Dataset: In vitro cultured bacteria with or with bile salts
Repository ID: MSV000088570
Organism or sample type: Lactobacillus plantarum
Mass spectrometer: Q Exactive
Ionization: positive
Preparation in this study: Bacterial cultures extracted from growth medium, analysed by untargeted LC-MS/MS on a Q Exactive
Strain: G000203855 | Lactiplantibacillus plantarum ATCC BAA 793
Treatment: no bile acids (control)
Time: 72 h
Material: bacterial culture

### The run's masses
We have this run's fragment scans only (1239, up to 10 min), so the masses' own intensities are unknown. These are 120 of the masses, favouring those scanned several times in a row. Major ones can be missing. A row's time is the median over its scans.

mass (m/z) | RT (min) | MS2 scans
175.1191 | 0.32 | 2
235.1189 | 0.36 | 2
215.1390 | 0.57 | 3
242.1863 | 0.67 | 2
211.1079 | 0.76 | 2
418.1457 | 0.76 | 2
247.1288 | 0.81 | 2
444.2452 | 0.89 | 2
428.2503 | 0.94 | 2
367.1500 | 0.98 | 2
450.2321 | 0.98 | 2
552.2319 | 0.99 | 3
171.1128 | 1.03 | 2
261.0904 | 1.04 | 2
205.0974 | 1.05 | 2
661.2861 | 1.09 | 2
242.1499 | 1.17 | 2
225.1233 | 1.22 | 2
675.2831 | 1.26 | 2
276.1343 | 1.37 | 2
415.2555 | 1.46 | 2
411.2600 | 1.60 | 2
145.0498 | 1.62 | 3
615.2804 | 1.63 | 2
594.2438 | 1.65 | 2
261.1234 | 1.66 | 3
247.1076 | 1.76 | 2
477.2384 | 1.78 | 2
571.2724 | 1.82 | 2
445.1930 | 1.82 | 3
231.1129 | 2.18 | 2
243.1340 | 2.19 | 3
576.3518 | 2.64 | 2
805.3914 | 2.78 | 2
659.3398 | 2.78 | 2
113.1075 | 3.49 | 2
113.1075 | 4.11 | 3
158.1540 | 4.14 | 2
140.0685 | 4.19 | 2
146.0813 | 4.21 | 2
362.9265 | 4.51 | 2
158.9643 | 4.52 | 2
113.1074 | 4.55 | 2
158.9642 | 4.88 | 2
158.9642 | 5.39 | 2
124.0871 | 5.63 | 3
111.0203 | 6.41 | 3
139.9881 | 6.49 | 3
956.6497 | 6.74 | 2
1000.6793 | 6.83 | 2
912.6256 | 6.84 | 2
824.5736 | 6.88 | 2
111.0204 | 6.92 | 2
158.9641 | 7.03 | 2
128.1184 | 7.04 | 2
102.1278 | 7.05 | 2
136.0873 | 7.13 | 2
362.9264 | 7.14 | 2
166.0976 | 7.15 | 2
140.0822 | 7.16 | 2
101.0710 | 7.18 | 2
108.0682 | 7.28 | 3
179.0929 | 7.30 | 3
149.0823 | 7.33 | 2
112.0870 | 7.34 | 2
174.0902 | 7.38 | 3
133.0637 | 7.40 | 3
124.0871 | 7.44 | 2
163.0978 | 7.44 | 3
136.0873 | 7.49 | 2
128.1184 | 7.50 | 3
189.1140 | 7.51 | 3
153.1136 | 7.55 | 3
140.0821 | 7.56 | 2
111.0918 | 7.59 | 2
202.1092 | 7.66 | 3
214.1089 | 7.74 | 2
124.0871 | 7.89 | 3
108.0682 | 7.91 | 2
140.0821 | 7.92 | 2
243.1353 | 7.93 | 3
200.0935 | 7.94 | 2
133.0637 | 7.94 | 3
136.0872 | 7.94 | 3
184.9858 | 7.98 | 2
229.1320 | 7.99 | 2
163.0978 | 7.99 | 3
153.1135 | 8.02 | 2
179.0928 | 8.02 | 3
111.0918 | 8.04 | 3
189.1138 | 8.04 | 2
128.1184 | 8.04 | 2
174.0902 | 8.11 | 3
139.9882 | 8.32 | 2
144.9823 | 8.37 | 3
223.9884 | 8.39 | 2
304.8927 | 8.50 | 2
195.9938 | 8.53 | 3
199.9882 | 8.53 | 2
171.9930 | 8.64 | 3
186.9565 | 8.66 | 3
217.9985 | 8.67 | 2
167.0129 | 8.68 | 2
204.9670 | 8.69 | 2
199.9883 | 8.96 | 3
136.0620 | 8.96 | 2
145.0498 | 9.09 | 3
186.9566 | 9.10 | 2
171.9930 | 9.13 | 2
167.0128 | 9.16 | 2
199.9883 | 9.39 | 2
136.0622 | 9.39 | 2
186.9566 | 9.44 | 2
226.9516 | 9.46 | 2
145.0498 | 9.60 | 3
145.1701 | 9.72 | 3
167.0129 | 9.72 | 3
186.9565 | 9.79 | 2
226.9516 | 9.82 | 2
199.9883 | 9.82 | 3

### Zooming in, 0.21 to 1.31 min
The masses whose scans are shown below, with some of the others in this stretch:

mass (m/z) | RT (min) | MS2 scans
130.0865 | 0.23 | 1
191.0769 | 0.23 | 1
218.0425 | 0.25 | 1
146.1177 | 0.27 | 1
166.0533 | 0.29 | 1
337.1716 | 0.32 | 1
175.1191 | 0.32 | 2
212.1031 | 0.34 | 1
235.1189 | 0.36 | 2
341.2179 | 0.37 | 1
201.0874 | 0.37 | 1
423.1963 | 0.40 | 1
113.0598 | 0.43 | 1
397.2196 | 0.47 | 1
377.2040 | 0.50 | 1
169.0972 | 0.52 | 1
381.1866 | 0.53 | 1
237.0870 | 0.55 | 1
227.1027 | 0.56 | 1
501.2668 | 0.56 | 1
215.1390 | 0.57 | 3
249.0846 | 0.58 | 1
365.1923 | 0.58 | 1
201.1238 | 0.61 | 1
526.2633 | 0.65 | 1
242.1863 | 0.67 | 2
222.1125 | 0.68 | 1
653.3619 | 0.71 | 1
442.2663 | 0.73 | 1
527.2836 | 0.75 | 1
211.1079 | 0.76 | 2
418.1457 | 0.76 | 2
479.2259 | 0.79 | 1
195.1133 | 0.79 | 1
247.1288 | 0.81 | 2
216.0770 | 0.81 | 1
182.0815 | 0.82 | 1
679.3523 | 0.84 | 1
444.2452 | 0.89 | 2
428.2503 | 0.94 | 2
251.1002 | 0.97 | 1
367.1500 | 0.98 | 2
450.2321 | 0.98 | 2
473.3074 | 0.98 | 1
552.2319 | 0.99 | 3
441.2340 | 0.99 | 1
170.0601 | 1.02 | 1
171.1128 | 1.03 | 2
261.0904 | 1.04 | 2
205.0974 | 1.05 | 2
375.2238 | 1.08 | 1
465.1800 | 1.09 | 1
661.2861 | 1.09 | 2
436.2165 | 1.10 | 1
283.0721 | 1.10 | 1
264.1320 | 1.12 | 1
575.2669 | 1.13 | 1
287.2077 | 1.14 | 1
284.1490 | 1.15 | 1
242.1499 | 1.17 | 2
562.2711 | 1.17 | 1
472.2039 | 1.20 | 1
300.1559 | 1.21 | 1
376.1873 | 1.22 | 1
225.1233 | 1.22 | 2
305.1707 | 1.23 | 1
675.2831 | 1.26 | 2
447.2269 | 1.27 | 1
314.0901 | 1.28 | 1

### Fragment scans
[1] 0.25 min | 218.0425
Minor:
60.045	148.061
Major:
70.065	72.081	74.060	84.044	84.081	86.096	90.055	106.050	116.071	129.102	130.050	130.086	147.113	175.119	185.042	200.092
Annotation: Small ions: 130.050 C5H8NO3+, 106.050 C3H8NO3+, 90.055 C3H8NO2+, 84.044 C4H6NO+, 74.060 C3H8NO+, 60.045 C2H6NO+.

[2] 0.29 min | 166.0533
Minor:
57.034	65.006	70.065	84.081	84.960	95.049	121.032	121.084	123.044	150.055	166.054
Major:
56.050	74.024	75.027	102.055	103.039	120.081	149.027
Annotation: [M+H]+ of C5H11NO3S; a weak lead is Methionine sulfoxide, C[S+]([O-])CCC(N)C(=O)O or something close to it.
Peaks:
- 56.050 C3H6N+
- 57.034 C3H5O+
- 65.006 CH5OS+
- 70.065 C4H8N+ (CH4O3S lost)
- 74.024 C2H4NO2+ (C3H8OS lost)
- 84.081 C5H10N+ (H2O3S lost)
- 102.055 C4H8NO2+ (CH4OS lost)
- 103.039 C4H7O3+ (CH5NS lost)
- 121.032 C4H9O2S+ (CH3NO lost)
- 149.027 C5H9O3S+ (NH3 lost)
- 166.054 C5H12NO3S+ (precursor)
Structure candidates for C5H11NO3S [M+H]+, most likely first:
- Methionine sulfoxide, C[S+]([O-])CCC(N)C(=O)O (0.30)
- something else (0.70)

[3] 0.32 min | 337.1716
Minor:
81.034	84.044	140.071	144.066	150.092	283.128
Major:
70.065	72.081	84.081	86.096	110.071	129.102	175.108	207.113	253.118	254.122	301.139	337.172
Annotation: The ion is C12H25N4O7+. This ion alone may not settle the call.
Peaks:
- 70.065 C4H8N+
- 72.081 C4H10N+
- 81.034 C5H5O+
- 84.044 C4H6NO+
- 84.081 C5H10N+
- 86.096 C5H12N+
- 110.071 C5H8N3+
- 129.102 C6H13N2O+
- 140.071 C7H10NO2+
- 144.066 C6H10NO3+
- 150.092 C9H12NO+
- 175.108 C7H15N2O3+
- 207.113 C11H15N2O2+
- 337.172 C12H25N4O7+ (precursor)

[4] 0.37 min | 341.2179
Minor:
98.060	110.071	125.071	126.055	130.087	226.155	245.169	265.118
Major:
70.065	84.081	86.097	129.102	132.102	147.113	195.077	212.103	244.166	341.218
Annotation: [M+H]+ of C16H28N4O4; probably prolylprolyllysine, NCCCCC(NC(=O)C1CCCN1C(=O)C1CCCN1)C(=O)O or a near isomer. Class: Polypeptides.
Peaks:
- 70.065 C4H8N+
- 84.081 C5H10N+
- 86.097 C5H12N+
- 98.060 C5H8NO+
- 110.071 C5H8N3+
- 125.071 C6H9N2O+
- 126.055 C6H8NO2+
- 129.102 C6H13N2O+
- 130.087 C6H12NO2+
- 132.102 C6H14NO2+
- 147.113 C6H15N2O2+
- 195.077 C9H11N2O3+
- 212.103 C9H14N3O3+
- 226.155 C11H20N3O2+
- 244.166 C11H22N3O3+ (C5H7NO lost)
- 341.218 C16H29N4O4+ (precursor)

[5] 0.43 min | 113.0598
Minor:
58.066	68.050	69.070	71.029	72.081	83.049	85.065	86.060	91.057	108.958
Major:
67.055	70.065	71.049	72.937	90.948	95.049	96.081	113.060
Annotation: Precursor loses H2O to 95.049, CO to 85.065, C2H2O to 71.049, CH2O2 to 67.055. Small ions: 95.049 C6H7O+, 85.065 C5H9O+, 83.049 C5H7O+, 71.049 C4H7O+, 68.050 C4H6N+, 67.055 C5H7+.

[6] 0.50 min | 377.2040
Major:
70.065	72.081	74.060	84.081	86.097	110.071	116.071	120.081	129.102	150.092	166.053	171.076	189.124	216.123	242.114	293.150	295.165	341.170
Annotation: Small ions: 171.076 C7H11N2O3+, 150.092 C9H12NO+, 129.102 C6H13N2O+, 120.081 C8H10N+, 116.071 C5H10NO2+, 110.071 C5H8N3+, 86.097 C5H12N+, 84.081 C5H10N+, 74.060 C3H8NO+, 72.081 C4H10N+, 70.065 C4H8N+.

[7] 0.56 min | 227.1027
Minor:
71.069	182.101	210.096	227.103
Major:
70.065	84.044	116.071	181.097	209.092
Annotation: [M+H]+ of C10H14N2O4; a weak lead is Cyclo(Pro-Glu), O=C(O)CCC1NC(=O)C2CCCN2C1=O or something close to it. Class: Carboxylic acids and derivatives.
Peaks:
- 70.065 C4H8N+
- 84.044 C4H6NO+
- 116.071 C5H10NO2+
- 181.097 C9H13N2O2+ (CH2O2 lost)
- 209.092 C10H13N2O3+ (H2O lost)
- 227.103 C10H15N2O4+ (precursor)

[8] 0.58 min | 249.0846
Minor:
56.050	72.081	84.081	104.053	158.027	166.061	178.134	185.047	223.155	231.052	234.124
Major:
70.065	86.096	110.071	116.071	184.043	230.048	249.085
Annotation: Appears at about the same time as scan 7, and together they fit one molecule, C10H14N2O4, as [M+H]+ there and [M+Na]+ here. That would make the ion C10H14N2NaO4+.

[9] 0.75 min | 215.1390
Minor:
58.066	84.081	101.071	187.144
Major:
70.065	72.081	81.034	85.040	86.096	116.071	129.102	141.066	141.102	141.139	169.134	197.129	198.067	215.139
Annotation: C10H19N2O3+; most likely C10H18N2O3 as [M+H]+. No structure assigned.
Peaks:
- 58.066 C3H8N+
- 70.065 C4H8N+
- 72.081 C4H10N+
- 81.034 C5H5O+
- 84.081 C5H10N+
- 85.040 C3H5N2O+
- 86.096 C5H12N+
- 101.071 C4H9N2O+
- 116.071 C5H10NO2+ (C5H9NO lost)
- 129.102 C6H13N2O+ (C4H6O2 lost)
- 141.066 C6H9N2O2+ (C4H10O lost)
- 141.102 C7H13N2O+ (C3H6O2 lost)
- 141.139 C8H17N2+ (C2H2O3 lost)
- 169.134 C9H17N2O+ (CH2O2 lost)
- 187.144 C9H19N2O2+ (CO lost)
- 197.129 C10H17N2O2+ (H2O lost)
- 215.139 C10H19N2O3+ (precursor)
Structure candidates for C10H18N2O3 [M+H]+, most likely first:
- 3-butan-2-yl-6-(1-hydroxyethyl)piperazine-2,5-dione, CCC(C)C1NC(=O)C(C(C)O)NC1=O (in silico) (0.10)
- CC(C)CC1NC(=O)C(C(C)O)NC1=O (0.06)
- something else (0.84)

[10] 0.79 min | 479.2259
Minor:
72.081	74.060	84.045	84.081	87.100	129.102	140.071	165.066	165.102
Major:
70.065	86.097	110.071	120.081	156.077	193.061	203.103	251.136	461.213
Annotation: Small ions: 156.077 C6H10N3O2+, 140.071 C7H10NO2+, 129.102 C6H13N2O+, 120.081 C8H10N+, 110.071 C5H8N3+, 86.097 C5H12N+, 84.081 C5H10N+, 84.045 C4H6NO+, 74.060 C3H8NO+, 72.081 C4H10N+, 70.065 C4H8N+.

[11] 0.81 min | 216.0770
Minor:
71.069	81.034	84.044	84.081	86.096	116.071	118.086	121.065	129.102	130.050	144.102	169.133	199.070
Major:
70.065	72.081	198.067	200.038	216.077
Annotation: C11H10N3O2+; most likely C11H9N3O2 as [M+H]+. No structure assigned.

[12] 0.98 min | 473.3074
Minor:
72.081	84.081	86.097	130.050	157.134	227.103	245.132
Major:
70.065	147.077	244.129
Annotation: Small ions: 157.134 C8H17N2O+, 147.077 C5H11N2O3+, 86.097 C5H12N+, 84.081 C5H10N+, 72.081 C4H10N+, 70.065 C4H8N+.

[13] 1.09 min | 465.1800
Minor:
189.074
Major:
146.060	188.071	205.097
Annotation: Ion formula probably C21H29N4O6S+.
Peaks:
- 146.060 C9H8NO+
- 188.071 C11H10NO2+
- 205.097 C11H13N2O2+
Structure candidates for C21H28N4O6S [M+H]+, most likely first:
- CSCCC(NC(=O)C(N)CCC(=O)O)C(=O)NC(Cc1c[nH]c2ccccc12)C(=O)O (0.15)
- CSCCC(N)C(=O)NC(CCC(=O)O)C(=O)NC(Cc1c[nH]c2ccccc12)C(=O)O (0.10)
- something else (0.75)

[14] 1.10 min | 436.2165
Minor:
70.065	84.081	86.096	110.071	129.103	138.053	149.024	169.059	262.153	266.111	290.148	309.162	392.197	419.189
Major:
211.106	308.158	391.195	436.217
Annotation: C18H31N5NaO6+; most likely C18H31N5O6 as [M+Na]+. No structure assigned.
Peaks:
- 70.065 C4H8N+
- 84.081 C5H10N+
- 86.096 C5H12N+
- 110.071 C5H8N3+
- 129.103 C6H13N2O+
- 138.053 C5H9NNaO2+
- 149.024 C8H5O3+
- 169.059 C5H10N2NaO3+
- 211.106 C8H16N2NaO3+
- 262.153 C12H21N3NaO2+
- 266.111 C10H17N3NaO4+
- 290.148 C13H21N3NaO3+
- 308.158 C13H23N3NaO4+
- 391.195 C17H28N4NaO5+ (CH3NO lost)
- 436.217 C18H31N5NaO6+ (precursor)

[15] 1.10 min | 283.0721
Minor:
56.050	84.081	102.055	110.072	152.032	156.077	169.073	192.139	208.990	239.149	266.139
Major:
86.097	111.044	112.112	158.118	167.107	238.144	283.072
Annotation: C10H16N2NaO4S+; most likely C10H16N2O4S as [M+Na]+. No structure assigned. This ion alone may not settle the call.
Peaks:
- 56.050 C3H6N+
- 84.081 C5H10N+
- 86.097 C5H12N+
- 102.055 C4H8NO2+
- 111.044 C6H7O2+
- 112.112 C7H14N+
- 152.032 C5H7NNaO3+
- 158.118 C8H16NO2+
- 283.072 C10H16N2NaO4S+ (precursor)

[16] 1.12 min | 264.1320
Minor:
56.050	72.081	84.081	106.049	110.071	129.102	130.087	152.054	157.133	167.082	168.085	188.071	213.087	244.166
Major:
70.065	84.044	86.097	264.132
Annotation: C11H19N3NaO3+; most likely C11H19N3O3 as [M+Na]+. No structure assigned. This ion alone may not settle the call.
Peaks:
- 56.050 C3H6N+
- 70.065 C4H8N+
- 72.081 C4H10N+
- 84.044 C4H6NO+
- 84.081 C5H10N+
- 86.097 C5H12N+
- 110.071 C5H8N3+
- 129.102 C6H13N2O+
- 130.087 C6H12NO2+
- 157.133 C8H17N2O+
- 167.082 C8H11N2O2+ (C3H8NNaO lost)
- 264.132 C11H19N3NaO3+ (precursor)

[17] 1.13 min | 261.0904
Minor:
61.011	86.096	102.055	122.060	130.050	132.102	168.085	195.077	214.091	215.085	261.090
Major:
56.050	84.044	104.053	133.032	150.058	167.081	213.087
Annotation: Comes out with scan 15, and the two masses fit one molecule, C10H16N2O4S, as [M+Na]+ there and [M+H]+ here. [M+H]+ of PyroGlu-Met (C10H16N2O4S); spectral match. CSCCC(NC(=O)C1CCC(=O)N1)C(=O)O.
Peaks:
- 84.044 C4H6NO+ (piece *C1CCC(=O)N1)
- 86.096 C5H12N+
- 102.055 C4H8NO2+
- 104.053 C4H10NS+
- 122.060 C7H8NO+
- 130.050 C5H8NO3+
- 132.102 C6H14NO2+
- 133.032 C5H9O2S+ (piece *C(CCSC)C(=O)O)
- 150.058 C5H12NO2S+ (piece *NC(CCSC)C(=O)O)
- 167.081 C8H11N2O2+ (C2H6O2S lost)
- 195.077 C9H11N2O3+
- 213.087 C9H13N2O4+ (CH4S lost)
- 215.085 C9H15N2O2S+ (CH2O2 lost)
- 261.090 C10H17N2O4S+ (precursor)

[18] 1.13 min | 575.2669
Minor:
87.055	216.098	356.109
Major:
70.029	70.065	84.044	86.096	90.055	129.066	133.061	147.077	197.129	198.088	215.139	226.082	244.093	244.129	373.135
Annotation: C23H39N6O11+; most likely C23H38N6O11 as [M+H]+. No structure assigned.
Peaks:
- 70.029 C3H4NO+
- 70.065 C4H8N+
- 84.044 C4H6NO+
- 86.096 C5H12N+
- 87.055 C3H7N2O+
- 90.055 C3H8NO2+
- 129.066 C5H9N2O2+
- 133.061 C4H9N2O3+
- 147.077 C5H11N2O3+
- 197.129 C10H17N2O2+
- 198.088 C8H12N3O3+
- 215.139 C10H19N2O3+
- 216.098 C8H14N3O4+
- 226.082 C9H12N3O4+
- 244.093 C9H14N3O5+
- 244.129 C10H18N3O4+
- 356.109 C14H18N3O8+
- 373.135 C14H21N4O8+

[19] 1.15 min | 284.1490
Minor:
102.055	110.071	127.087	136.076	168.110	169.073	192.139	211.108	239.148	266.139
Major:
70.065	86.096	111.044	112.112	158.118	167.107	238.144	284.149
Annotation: Ion formula probably C14H22NO5+.
Peaks:
- 70.065 C4H8N+
- 86.096 C5H12N+
- 102.055 C4H8NO2+
- 111.044 C6H7O2+
- 112.112 C7H14N+
- 136.076 C8H10NO+
- 158.118 C8H16NO2+
- 167.107 C10H15O2+
- 192.139 C12H18NO+ (C2H4O4 lost)
- 238.144 C13H20NO3+ (CH2O2 lost)
- 266.139 C14H20NO4+ (H2O lost)
- 284.149 C14H22NO5+ (precursor)

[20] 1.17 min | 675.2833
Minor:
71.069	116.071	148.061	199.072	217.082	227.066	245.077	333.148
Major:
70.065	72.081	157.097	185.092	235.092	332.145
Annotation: The ion is C27H43N6O14+.
Peaks:
- 70.065 C4H8N+
- 72.081 C4H10N+
- 116.071 C5H10NO2+
- 148.061 C5H10NO4+
- 157.097 C7H13N2O2+
- 185.092 C8H13N2O3+
- 199.072 C8H11N2O4+
- 217.082 C8H13N2O5+
- 227.066 C9H11N2O5+
- 235.092 C8H15N2O6+
- 245.077 C9H13N2O6+
- 332.145 C13H22N3O7+

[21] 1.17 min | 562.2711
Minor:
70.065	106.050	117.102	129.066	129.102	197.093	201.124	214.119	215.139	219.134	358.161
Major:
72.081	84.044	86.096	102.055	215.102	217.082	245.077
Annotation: C23H40N5O11+; most likely C23H39N5O11 as [M+H]+. No structure assigned.
Peaks:
- 70.065 C4H8N+
- 72.081 C4H10N+
- 84.044 C4H6NO+
- 86.096 C5H12N+
- 102.055 C4H8NO2+
- 106.050 C3H8NO3+
- 117.102 C5H13N2O+
- 129.066 C5H9N2O2+
- 129.102 C6H13N2O+
- 197.093 C9H13N2O3+
- 201.124 C9H17N2O3+
- 214.119 C9H16N3O3+
- 215.102 C9H15N2O4+
- 215.139 C10H19N2O3+
- 217.082 C8H13N2O5+
- 219.134 C9H19N2O4+
- 245.077 C9H13N2O6+
- 358.161 C15H24N3O7+
Structure candidates for C23H39N5O11 [M+H]+, most likely first:
- CC(C)CC(NC(=O)C(CCC(=O)O)NC(=O)C(CC(=O)O)NC(=O)C(N)C(C)C)C(=O)NC(CO)C(=O)O (in silico) (0.08)
- CCC(C)C(NC(=O)C(CCC(=O)O)NC(=O)C(CC(=O)O)NC(=O)C(N)C(C)C)C(=O)NC(CO)C(=O)O (in silico) (0.04)
- something else (0.88)

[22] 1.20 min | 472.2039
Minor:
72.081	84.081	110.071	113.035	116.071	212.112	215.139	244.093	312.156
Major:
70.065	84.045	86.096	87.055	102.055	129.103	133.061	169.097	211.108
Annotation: C19H30N5O9+; most likely C19H29N5O9 as [M+H]+. No structure assigned.
Peaks:
- 70.065 C4H8N+
- 72.081 C4H10N+
- 84.045 C4H6NO+
- 84.081 C5H10N+
- 86.096 C5H12N+
- 87.055 C3H7N2O+
- 102.055 C4H8NO2+
- 110.071 C5H8N3+
- 113.035 C4H5N2O2+
- 116.071 C5H10NO2+
- 129.103 C6H13N2O+
- 133.061 C4H9N2O3+
- 169.097 C8H13N2O2+
- 211.108 C10H15N2O3+
- 215.139 C10H19N2O3+
- 244.093 C9H14N3O5+
- 312.156 C14H22N3O5+

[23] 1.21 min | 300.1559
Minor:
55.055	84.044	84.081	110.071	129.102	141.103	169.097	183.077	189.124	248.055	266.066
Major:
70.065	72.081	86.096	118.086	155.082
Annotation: The ion is C13H22N3O5+. May be an in-source fragment.
Peaks:
- 55.055 C4H7+
- 70.065 C4H8N+
- 72.081 C4H10N+
- 84.044 C4H6NO+
- 84.081 C5H10N+
- 86.096 C5H12N+
- 110.071 C5H8N3+
- 118.086 C5H12NO2+
- 129.102 C6H13N2O+
- 141.103 C7H13N2O+
- 155.082 C7H11N2O2+
- 169.097 C8H13N2O2+
- 183.077 C8H11N2O3+
- 189.124 C8H17N2O3+

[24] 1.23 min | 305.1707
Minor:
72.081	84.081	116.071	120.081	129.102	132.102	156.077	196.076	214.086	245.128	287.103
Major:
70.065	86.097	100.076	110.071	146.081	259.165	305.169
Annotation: C13H25N2O6+; most likely C13H24N2O6 as [M+H]+. No structure assigned. Class: Carboxylic acids and derivatives.
Peaks:
- 70.065 C4H8N+
- 72.081 C4H10N+
- 84.081 C5H10N+
- 86.097 C5H12N+
- 100.076 C5H10NO+
- 116.071 C5H10NO2+
- 120.081 C8H10N+
- 129.102 C6H13N2O+
- 132.102 C6H14NO2+
- 146.081 C6H12NO3+
- 259.165 C12H23N2O4+ (CH2O2 lost)
- 305.169 C13H25N2O6+ (precursor)
Structure candidates for C13H24N2O6 [M+H]+, most likely first:
- CCC(C)C(NC(=O)C(NC(C)C(=O)O)C(C)O)C(=O)O (in silico) (0.05)
- CCC(C)C(NC(=O)C(C)NC(C(=O)O)C(C)O)C(=O)O (in silico) (0.05)
- something else (0.90)

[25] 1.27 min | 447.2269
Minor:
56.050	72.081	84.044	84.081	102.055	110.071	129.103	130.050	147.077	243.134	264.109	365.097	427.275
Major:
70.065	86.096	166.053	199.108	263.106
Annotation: C19H35N4O6S+; most likely C19H34N4O6S as [M+H]+. No structure assigned.
Peaks:
- 56.050 C3H6N+
- 70.065 C4H8N+
- 72.081 C4H10N+
- 84.044 C4H6NO+
- 84.081 C5H10N+
- 86.096 C5H12N+
- 102.055 C4H8NO2+
- 110.071 C5H8N3+
- 129.103 C6H13N2O+
- 130.050 C5H8NO3+
- 147.077 C5H11N2O3+
- 166.053 C5H12NO3S+
- 199.108 C9H15N2O3+
- 243.134 C11H19N2O4+
- 263.106 C10H19N2O4S+

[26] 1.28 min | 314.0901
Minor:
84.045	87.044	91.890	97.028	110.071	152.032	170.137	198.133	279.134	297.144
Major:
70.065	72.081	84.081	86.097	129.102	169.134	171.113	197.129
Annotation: The ion is C14H17KN3O3+. This ion alone may not settle the call.
Peaks:
- 70.065 C4H8N+
- 72.081 C4H10N+
- 84.045 C4H6NO+
- 84.081 C5H10N+
- 86.097 C5H12N+
- 87.044 C4H7O2+
- 97.028 C5H5O2+
- 110.071 C5H8N3+
- 129.102 C6H13N2O+
- 171.113 C8H15N2O2+

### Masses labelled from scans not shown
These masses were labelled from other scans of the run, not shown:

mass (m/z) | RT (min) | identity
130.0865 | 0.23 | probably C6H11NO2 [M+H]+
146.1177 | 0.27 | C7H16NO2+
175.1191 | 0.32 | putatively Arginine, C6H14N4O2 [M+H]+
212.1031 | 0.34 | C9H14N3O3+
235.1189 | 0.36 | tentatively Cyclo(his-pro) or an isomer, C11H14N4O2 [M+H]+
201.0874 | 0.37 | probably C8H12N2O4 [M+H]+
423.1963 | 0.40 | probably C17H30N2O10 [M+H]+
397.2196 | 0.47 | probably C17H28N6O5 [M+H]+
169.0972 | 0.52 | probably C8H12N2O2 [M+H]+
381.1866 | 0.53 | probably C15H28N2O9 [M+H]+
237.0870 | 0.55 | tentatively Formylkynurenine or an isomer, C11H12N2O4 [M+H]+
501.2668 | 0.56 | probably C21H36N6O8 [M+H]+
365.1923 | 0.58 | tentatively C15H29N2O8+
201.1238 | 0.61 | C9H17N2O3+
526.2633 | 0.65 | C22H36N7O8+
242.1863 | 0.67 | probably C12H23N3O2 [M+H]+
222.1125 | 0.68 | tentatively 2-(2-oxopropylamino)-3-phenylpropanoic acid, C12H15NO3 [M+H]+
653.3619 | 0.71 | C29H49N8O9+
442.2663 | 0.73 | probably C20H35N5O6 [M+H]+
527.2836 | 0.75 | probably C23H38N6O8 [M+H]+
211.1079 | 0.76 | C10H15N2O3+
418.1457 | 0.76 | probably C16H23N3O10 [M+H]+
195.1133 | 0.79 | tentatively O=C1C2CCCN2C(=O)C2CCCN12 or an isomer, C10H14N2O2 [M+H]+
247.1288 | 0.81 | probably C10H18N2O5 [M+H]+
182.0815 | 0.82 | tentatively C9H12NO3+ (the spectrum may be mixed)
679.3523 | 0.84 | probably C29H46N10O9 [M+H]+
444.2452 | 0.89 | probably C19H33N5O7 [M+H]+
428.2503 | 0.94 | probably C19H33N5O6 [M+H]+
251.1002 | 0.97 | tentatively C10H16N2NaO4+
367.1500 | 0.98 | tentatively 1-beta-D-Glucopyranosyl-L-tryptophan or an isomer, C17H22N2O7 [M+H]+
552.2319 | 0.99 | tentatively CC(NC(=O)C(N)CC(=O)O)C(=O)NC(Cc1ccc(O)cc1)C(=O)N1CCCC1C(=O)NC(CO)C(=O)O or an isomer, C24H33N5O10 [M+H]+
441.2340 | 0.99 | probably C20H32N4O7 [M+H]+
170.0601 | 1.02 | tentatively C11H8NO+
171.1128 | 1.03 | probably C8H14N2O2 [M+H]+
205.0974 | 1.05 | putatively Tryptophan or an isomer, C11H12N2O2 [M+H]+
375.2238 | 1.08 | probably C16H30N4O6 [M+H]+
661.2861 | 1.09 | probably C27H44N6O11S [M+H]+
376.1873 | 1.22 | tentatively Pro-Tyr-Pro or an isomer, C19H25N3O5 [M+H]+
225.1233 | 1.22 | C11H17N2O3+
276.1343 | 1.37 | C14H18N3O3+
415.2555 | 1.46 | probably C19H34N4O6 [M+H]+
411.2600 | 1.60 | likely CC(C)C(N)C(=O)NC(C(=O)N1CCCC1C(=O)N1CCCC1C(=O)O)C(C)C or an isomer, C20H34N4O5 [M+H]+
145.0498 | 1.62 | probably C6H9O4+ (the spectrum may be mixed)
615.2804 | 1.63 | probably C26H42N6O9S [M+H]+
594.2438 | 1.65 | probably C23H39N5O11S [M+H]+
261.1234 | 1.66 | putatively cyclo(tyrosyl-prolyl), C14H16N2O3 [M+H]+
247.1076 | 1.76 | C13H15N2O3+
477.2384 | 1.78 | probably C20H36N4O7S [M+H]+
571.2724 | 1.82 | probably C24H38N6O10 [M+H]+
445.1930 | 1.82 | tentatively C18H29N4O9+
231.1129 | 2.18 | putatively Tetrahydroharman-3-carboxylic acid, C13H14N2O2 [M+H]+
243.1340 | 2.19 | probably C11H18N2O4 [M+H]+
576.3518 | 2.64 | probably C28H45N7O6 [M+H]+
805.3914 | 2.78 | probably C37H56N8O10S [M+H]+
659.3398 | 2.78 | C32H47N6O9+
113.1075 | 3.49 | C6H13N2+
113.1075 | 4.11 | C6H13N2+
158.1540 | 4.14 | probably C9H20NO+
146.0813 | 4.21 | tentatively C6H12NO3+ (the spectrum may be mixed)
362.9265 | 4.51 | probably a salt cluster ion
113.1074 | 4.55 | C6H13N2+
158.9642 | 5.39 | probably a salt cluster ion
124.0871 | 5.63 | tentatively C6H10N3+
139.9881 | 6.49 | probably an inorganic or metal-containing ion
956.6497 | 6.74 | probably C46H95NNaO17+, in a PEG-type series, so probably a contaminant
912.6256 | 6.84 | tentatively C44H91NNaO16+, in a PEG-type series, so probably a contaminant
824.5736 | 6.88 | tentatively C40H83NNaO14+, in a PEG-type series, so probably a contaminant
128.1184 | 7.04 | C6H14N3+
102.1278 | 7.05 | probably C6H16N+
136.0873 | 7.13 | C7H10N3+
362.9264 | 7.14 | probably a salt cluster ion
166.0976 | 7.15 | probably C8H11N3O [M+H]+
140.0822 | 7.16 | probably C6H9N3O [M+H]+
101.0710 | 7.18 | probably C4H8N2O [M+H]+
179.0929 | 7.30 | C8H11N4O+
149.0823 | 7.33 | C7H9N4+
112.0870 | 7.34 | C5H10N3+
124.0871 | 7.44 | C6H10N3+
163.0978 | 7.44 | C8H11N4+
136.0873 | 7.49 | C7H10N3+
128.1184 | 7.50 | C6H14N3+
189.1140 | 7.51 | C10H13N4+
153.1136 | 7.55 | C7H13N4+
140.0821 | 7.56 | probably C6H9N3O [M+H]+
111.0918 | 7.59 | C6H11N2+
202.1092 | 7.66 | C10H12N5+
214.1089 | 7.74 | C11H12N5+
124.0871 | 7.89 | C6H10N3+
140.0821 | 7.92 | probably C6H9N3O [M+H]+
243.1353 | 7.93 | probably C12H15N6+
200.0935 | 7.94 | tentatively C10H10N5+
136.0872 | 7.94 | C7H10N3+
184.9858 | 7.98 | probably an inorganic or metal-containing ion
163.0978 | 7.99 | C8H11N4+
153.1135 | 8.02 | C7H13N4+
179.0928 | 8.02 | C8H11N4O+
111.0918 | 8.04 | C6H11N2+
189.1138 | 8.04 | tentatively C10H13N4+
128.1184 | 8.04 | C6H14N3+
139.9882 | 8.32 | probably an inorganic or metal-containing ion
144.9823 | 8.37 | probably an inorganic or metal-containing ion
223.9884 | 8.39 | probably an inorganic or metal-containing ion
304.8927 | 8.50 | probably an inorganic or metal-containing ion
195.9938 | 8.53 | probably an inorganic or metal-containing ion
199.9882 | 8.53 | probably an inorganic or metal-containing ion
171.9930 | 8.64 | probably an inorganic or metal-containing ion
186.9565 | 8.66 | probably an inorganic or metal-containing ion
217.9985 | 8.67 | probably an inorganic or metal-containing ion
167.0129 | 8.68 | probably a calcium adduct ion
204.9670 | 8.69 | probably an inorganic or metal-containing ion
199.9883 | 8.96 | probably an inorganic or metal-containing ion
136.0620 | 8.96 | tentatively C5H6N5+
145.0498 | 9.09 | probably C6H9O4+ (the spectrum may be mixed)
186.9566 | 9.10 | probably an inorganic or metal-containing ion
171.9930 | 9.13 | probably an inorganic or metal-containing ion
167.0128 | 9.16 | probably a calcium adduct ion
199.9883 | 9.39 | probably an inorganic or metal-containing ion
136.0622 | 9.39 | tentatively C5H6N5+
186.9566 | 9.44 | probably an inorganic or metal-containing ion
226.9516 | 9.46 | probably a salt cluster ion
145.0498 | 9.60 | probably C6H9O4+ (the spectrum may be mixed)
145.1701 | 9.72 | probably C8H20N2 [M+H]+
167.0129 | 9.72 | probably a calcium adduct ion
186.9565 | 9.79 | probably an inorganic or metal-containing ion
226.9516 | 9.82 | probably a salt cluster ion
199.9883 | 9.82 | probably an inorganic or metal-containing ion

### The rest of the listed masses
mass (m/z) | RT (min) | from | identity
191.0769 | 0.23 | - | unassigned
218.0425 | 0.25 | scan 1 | unassigned
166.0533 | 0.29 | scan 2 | tentatively Methionine sulfoxide or an isomer, C5H11NO3S [M+H]+
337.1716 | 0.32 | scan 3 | probably C12H25N4O7+
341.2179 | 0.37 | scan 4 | likely prolylprolyllysine or an isomer, C16H28N4O4 [M+H]+
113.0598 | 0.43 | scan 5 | unassigned
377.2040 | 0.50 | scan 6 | unassigned
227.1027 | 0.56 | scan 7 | tentatively Cyclo(Pro-Glu) or an isomer, C10H14N2O4 [M+H]+
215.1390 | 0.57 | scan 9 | probably C10H18N2O3 [M+H]+
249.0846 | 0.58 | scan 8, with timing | probably [M+Na]+ of the molecule that gives 227.1027 (tentatively Cyclo(Pro-Glu) or an isomer)
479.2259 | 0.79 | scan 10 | unassigned
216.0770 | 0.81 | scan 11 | probably C11H9N3O2 [M+H]+
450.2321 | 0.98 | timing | probably [M+Na]+ of the molecule that gives 428.2503 (C19H33N5O6)
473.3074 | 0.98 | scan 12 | unassigned
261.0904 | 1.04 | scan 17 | putatively PyroGlu-Met, C10H16N2O4S [M+H]+
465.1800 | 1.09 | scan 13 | tentatively C21H29N4O6S+
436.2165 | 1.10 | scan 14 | probably C18H31N5O6 [M+Na]+
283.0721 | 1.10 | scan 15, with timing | probably [M+Na]+ of the molecule that gives 261.0904 (putatively PyroGlu-Met)
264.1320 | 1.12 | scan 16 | probably C11H19N3O3 [M+Na]+
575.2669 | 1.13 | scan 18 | probably C23H38N6O11 [M+H]+
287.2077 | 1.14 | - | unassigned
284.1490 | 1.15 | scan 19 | tentatively C14H22NO5+
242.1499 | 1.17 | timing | probably [M+H]+ of the molecule that gives 264.1320 (C11H19N3O3)
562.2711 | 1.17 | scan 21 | probably C23H39N5O11 [M+H]+
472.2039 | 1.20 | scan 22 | probably C19H29N5O9 [M+H]+
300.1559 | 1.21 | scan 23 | C13H22N3O5+
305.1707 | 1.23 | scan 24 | probably C13H24N2O6 [M+H]+
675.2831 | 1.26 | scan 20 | C27H43N6O14+
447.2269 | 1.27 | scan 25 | probably C19H34N4O6S [M+H]+
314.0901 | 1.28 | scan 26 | probably C14H17KN3O3+
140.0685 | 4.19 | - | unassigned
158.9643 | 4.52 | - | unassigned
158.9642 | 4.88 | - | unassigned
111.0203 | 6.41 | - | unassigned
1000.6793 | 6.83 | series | likely a PEG-type polymer or detergent, in a series 44.026 Da apart in neutral mass
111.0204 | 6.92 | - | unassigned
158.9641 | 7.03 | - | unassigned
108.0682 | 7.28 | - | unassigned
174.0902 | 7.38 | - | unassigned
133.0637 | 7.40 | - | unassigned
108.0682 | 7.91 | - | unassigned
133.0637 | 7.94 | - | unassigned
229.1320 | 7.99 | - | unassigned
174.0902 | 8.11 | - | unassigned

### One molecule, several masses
- At 0.56 min, 2 masses probably come from one molecule, tentatively Cyclo(Pro-Glu) or an isomer (C10H14N2O4): 227.1027 [M+H]+ and 249.0846 [M+Na]+.
- At 0.94 min, 2 masses probably come from one molecule, C19H33N5O6: 428.2503 [M+H]+ and 450.2321 [M+Na]+.
- At 1.04 min, 2 masses probably come from one molecule, putatively PyroGlu-Met (C10H16N2O4S): 261.0904 [M+H]+ and 283.0721 [M+Na]+.
- At 1.12 min, 2 masses probably come from one molecule, C11H19N3O3: 264.1320 [M+Na]+ and 242.1499 [M+H]+.